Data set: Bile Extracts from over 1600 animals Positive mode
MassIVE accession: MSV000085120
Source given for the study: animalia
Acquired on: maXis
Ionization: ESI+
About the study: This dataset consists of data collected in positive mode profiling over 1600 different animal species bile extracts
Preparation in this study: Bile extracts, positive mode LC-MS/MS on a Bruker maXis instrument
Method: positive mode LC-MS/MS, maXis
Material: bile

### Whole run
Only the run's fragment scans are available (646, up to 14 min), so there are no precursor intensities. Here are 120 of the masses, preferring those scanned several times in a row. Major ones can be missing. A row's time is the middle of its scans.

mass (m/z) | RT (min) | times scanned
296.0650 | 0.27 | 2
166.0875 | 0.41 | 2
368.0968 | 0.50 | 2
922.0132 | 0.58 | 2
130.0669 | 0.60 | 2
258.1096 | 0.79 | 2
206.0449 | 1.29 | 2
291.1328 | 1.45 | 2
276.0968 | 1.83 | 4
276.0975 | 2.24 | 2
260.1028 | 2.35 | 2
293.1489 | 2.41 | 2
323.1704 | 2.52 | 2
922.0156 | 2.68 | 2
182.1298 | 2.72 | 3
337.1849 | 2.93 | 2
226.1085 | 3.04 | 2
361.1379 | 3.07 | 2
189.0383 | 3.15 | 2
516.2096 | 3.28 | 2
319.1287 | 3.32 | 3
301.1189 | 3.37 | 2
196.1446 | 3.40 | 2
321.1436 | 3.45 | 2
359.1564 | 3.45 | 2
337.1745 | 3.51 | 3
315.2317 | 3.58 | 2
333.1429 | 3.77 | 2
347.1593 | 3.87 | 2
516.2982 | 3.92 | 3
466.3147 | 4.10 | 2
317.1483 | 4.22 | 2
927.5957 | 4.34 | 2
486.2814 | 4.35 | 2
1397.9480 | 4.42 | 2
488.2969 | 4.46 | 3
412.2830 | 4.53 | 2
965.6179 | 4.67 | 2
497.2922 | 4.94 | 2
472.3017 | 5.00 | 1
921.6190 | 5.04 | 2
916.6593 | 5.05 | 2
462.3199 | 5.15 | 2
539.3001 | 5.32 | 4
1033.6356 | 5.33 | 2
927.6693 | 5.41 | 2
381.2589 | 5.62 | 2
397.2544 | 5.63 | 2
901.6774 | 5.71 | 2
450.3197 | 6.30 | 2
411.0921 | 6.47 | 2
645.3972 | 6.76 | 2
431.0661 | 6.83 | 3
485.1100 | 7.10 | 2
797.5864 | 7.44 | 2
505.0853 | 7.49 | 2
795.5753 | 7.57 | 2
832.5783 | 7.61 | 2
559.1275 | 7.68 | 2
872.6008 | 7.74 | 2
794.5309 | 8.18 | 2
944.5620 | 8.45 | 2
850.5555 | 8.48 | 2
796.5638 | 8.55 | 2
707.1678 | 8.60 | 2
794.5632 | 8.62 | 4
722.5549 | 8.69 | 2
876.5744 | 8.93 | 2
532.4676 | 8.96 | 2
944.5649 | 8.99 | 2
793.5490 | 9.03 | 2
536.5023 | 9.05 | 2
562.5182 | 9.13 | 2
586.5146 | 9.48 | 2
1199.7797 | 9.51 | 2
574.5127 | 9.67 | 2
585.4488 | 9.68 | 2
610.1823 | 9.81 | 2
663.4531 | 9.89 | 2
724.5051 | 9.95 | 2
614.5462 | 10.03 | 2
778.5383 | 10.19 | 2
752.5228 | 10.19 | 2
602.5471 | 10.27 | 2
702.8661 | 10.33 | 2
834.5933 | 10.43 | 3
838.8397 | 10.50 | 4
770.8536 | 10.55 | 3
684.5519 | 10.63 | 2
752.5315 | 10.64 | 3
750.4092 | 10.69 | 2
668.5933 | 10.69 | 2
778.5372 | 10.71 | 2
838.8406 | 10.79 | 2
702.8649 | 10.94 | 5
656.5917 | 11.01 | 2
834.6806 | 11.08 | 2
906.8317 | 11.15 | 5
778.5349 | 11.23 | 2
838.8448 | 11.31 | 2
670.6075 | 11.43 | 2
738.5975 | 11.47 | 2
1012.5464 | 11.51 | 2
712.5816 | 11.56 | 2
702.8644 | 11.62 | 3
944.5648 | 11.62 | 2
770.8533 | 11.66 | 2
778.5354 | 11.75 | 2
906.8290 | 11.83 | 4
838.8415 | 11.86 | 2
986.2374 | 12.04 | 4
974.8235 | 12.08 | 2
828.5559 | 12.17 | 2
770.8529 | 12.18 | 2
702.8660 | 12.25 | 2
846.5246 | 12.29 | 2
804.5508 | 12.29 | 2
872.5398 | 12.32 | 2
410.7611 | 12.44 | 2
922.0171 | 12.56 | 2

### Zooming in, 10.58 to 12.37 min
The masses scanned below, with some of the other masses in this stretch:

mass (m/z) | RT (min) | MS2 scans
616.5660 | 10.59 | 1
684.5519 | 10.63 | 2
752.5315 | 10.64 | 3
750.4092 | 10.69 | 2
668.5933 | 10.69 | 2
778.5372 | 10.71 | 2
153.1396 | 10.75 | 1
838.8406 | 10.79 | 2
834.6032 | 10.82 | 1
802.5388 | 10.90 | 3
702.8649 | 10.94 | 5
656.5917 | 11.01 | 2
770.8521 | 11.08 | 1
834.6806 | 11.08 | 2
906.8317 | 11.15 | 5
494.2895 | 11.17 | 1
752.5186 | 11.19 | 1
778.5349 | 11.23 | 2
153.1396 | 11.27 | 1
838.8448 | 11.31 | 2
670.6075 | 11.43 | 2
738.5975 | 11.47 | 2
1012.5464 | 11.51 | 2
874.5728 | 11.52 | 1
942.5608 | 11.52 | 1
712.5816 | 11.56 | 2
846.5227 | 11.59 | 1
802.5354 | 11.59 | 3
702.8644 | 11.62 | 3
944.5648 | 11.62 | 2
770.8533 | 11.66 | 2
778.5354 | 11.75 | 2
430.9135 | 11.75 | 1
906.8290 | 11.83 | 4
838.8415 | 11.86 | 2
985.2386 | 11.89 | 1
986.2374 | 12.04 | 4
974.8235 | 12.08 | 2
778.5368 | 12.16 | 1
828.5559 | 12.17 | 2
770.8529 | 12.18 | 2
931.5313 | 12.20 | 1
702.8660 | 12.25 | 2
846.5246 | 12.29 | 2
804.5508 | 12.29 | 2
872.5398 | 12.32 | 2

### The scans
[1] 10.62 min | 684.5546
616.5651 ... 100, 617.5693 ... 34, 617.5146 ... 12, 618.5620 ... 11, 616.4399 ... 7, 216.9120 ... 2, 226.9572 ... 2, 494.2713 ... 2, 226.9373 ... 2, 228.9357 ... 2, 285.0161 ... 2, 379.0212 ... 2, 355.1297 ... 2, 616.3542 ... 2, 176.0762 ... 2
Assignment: Likely inorganic or metal-containing ion.

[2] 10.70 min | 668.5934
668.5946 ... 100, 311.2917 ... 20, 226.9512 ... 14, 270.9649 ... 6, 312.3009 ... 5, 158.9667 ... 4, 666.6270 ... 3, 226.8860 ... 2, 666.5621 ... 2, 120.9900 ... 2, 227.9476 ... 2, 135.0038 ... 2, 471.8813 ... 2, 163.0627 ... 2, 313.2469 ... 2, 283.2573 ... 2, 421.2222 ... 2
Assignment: Likely inorganic or metal-containing ion.

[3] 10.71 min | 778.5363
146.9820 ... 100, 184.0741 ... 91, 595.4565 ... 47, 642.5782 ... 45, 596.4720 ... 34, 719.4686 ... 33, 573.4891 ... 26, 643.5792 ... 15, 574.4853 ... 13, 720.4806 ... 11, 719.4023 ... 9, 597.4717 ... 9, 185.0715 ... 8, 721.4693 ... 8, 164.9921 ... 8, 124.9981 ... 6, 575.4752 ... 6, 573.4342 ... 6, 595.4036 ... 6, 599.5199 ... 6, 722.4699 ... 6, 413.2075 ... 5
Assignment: Tentative composition C44H77NO8P+.
Peak assignments: 184.0741 C5H15NO4P+ | 573.4891 C37H65O4+ | 574.4853 C36H64NO4+ | 719.4686 C41H68O8P+ loss of C3H9N | 722.4699 C40H69NO8P+ loss of C4H8

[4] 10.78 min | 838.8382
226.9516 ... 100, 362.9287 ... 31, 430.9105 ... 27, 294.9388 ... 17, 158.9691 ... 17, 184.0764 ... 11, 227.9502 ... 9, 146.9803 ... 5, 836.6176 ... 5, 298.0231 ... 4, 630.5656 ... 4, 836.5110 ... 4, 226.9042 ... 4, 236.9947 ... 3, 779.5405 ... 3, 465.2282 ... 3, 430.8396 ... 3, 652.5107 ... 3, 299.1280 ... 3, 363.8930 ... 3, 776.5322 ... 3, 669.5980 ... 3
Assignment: Likely salt cluster ion.

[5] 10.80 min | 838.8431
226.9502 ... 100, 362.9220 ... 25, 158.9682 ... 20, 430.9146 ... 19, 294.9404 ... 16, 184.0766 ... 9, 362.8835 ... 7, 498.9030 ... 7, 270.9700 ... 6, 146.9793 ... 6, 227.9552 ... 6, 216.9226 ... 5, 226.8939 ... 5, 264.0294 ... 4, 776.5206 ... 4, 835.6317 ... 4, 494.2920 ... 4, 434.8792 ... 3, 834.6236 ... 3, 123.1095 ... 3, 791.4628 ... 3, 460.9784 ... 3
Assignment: Likely salt cluster ion.

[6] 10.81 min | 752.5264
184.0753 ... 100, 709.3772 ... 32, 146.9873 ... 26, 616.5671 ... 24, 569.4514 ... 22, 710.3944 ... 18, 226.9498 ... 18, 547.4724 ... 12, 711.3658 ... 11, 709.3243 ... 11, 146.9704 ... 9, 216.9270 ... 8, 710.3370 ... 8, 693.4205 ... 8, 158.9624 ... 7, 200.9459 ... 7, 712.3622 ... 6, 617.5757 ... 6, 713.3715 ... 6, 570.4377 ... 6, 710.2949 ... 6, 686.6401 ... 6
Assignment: Tentatively the lipid PC 34:5 (C42H74NO8P, [M+H]+). This scan alone may not settle the call.
Peak assignments: 547.4724 C35H63O4+ | 616.5671 C40H74NO3+

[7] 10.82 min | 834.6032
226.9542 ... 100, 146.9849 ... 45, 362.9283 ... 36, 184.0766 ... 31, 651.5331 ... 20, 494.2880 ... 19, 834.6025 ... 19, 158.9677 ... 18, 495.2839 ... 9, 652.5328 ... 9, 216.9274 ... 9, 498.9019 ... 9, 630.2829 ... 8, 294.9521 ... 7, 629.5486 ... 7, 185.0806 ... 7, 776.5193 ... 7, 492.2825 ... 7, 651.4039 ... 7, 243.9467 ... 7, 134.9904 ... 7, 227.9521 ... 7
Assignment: Tentative composition C48H85NO8P+. This scan alone may not settle the call.

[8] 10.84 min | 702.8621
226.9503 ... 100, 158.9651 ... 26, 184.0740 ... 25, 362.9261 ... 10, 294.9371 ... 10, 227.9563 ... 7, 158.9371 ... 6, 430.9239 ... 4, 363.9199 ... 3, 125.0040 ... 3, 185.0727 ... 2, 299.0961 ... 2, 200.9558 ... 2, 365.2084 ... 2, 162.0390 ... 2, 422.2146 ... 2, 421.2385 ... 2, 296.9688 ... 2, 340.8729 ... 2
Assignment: Likely salt cluster ion.

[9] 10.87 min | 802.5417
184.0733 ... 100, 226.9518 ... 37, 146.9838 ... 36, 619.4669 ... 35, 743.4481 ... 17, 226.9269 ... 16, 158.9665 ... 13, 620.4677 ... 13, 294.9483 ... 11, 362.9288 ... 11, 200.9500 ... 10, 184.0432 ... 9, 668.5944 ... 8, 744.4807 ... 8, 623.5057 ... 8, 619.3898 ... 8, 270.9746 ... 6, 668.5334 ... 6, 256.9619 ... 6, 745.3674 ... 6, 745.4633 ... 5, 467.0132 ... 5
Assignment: Tentatively the lipid PC 38:8 (C46H76NO8P, [M+H]+). This scan alone may not settle the call.
Peak assignments: 146.9838 C4H4O4P+ | 184.0733 C5H15NO4P+

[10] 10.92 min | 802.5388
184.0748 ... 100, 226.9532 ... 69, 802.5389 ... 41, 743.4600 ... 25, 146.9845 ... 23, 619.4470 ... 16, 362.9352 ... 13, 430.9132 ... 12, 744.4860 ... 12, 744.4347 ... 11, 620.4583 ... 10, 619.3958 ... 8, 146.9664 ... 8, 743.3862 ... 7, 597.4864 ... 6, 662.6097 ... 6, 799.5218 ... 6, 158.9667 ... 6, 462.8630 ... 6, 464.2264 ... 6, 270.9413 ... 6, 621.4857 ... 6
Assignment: Tentative composition C46H77NO8P+.
Peak assignments: 146.9845 C4H4O4P+ | 743.4600 C43H68O8P+ loss of C3H9N | 802.5389 C46H77NO8P+ precursor

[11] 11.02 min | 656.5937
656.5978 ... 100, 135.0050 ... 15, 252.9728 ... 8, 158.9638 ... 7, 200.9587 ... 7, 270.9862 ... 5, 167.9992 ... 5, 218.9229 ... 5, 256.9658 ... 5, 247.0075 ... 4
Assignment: Tentative composition C41H79NNaO3+. Another ion of the same compound would help confirm this.

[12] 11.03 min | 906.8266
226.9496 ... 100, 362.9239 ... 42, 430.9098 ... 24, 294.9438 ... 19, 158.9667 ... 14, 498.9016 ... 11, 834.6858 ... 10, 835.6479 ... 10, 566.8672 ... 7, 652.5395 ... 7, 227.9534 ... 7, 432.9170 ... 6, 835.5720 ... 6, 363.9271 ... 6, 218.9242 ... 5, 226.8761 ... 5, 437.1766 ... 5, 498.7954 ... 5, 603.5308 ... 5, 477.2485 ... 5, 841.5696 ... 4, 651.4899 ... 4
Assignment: Likely salt cluster ion.

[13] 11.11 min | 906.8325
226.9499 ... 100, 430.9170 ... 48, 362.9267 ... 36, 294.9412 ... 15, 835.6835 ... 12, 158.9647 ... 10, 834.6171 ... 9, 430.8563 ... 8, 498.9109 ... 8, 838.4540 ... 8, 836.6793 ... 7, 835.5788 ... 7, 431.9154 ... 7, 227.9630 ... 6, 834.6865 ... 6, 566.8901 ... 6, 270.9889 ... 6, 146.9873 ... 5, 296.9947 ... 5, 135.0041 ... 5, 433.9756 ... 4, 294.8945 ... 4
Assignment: Likely salt cluster ion: C13H9O22F6Na12+. This scan alone may not settle the call.

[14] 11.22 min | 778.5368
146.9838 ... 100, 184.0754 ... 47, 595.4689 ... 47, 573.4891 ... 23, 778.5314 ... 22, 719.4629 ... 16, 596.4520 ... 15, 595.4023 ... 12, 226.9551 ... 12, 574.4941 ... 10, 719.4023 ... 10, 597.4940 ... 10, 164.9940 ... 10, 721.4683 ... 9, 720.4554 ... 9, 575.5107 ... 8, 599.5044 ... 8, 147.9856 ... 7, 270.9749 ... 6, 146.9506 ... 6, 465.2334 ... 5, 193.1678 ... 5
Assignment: Probably PC 36:6, C44H76NO8P, as [M+H]+.
Peak assignments: 146.9838 C4H4O4P+ | 164.9940 C4H6O5P+ | 573.4891 C37H65O4+ | 597.4940 C39H65O4+ | 599.5044 C39H67O4+ | 719.4629 C41H68O8P+ loss of C3H9N | 720.4554 C40H67NO8P+ loss of C4H10 | 778.5314 C44H77NO8P+ precursor

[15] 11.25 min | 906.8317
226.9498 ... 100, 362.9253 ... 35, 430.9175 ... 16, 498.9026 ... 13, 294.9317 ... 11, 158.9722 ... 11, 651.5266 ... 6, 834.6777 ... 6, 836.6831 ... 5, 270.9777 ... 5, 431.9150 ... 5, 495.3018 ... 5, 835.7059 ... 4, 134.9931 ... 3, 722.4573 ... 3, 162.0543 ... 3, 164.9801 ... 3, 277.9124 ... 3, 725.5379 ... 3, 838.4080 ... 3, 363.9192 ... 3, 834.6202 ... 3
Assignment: Likely salt cluster ion. This scan alone may not settle the call.

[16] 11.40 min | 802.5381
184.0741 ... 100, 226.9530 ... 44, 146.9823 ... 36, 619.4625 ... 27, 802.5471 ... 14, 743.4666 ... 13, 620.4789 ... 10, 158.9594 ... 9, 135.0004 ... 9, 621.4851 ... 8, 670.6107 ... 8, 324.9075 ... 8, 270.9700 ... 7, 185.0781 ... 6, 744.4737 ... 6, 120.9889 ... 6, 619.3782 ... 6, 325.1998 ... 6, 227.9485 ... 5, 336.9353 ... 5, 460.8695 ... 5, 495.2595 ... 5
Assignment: Tentative composition C46H77NO8P+.
Peak assignments: 184.0741 C5H15NO4P+ | 325.1998 C18H29O5+ | 619.3782 C35H56O7P+ | 743.4666 C43H68O8P+ loss of C3H9N | 802.5471 C46H77NO8P+ precursor

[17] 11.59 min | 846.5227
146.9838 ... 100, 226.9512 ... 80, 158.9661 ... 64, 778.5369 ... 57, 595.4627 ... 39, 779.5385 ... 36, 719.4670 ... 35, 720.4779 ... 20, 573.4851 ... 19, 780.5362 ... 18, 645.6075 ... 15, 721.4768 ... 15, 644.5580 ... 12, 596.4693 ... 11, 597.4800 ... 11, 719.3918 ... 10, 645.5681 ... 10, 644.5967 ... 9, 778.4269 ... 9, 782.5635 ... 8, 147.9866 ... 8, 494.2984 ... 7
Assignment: Tentative composition C45H78NNaO10P+. Another ion of the same compound would help confirm this.
Peak assignments: 146.9838 C4H4O4P+ | 644.5967 C42H78NO3+ | 719.3918 C37H61NaO10P+

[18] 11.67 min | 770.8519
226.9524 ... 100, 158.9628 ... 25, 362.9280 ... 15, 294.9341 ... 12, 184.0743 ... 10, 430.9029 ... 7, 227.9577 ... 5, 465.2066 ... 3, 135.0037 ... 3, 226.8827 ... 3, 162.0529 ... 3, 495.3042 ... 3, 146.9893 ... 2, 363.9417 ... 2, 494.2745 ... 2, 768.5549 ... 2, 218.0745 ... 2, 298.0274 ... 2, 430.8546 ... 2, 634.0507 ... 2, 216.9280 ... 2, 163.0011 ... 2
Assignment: Likely salt cluster ion.

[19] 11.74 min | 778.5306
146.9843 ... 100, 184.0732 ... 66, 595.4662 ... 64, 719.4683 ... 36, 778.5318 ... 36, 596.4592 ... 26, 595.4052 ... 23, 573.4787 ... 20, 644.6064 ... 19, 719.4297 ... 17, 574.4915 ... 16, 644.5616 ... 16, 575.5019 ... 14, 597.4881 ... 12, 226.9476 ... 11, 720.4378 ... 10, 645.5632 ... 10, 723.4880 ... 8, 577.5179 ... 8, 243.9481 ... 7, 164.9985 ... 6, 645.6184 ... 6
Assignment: Tentatively the lipid PC 36:6 (C44H76NO8P, [M+H]+).
Peak assignments: 146.9843 C4H4O4P+ | 184.0732 C5H15NO4P+ | 574.4915 C33H69NO4P+ | 575.5019 C37H67O4+ | 577.5179 C37H69O4+ | 644.5616 C41H74NO4+ | 719.4683 C41H68O8P+ loss of C3H9N | 778.5318 C44H77NO8P+ precursor

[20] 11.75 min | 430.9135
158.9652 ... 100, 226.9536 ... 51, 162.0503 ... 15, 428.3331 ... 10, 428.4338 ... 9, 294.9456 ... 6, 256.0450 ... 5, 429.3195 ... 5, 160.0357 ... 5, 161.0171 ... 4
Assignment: Likely salt cluster ion.

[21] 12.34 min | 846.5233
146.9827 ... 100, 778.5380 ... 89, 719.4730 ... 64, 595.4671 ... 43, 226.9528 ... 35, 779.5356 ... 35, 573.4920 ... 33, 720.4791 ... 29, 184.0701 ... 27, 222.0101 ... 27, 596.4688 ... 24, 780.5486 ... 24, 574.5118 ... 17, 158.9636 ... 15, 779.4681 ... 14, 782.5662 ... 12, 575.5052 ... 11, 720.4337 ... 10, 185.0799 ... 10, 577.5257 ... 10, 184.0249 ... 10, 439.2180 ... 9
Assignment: Tentative composition C45H78NNaO10P+. Another ion of the same compound would help confirm this.
Peak assignments: 146.9827 C2H5NaO4P+ | 184.0249 C7H6NO5+ | 573.4920 C37H65O4+

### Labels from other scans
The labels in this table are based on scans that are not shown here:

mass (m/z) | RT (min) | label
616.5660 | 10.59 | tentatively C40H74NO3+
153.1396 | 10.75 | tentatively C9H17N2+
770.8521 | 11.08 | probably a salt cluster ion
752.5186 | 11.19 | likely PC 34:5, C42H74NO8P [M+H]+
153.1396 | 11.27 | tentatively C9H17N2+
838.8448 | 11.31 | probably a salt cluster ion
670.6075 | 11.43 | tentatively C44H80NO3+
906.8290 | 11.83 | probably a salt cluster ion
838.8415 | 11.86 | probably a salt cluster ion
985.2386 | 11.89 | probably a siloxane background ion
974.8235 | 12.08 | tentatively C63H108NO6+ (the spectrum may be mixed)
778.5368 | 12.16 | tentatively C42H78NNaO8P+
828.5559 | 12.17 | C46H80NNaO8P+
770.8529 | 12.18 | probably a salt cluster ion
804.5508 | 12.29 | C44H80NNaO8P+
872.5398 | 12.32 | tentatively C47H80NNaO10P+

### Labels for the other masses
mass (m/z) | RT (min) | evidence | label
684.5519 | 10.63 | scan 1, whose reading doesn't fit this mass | unassigned
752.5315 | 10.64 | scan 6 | tentatively PC 34:5, C42H74NO8P [M+H]+
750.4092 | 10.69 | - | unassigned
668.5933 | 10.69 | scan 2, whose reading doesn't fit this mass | unassigned
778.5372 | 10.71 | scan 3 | tentatively C44H77NO8P+
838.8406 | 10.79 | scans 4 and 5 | probably a salt cluster ion
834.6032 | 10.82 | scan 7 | tentatively C48H85NO8P+
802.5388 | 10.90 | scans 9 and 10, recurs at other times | tentatively PC 38:8, C46H76NO8P [M+H]+ (perhaps background, or a peak's tail)
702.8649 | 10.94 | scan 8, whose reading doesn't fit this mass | unassigned
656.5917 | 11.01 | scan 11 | tentatively C41H79NNaO3+
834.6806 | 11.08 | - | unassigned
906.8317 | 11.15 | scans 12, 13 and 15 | probably a salt cluster ion
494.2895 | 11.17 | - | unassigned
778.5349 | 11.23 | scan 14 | likely PC 36:6, C44H76NO8P [M+H]+
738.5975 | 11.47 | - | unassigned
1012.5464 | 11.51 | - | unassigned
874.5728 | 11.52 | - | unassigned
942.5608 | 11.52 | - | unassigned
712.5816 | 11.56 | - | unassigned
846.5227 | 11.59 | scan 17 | tentatively C45H78NNaO10P+
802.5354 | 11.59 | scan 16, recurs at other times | tentatively C46H77NO8P+ (perhaps background, or a peak's tail)
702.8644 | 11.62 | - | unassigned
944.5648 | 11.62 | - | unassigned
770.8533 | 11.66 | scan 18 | probably a salt cluster ion
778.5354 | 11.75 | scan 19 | tentatively PC 36:6, C44H76NO8P [M+H]+
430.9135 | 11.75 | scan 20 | probably a salt cluster ion
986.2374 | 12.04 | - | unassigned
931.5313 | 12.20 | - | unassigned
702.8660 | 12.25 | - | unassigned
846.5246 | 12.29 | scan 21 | tentatively C45H78NNaO10P+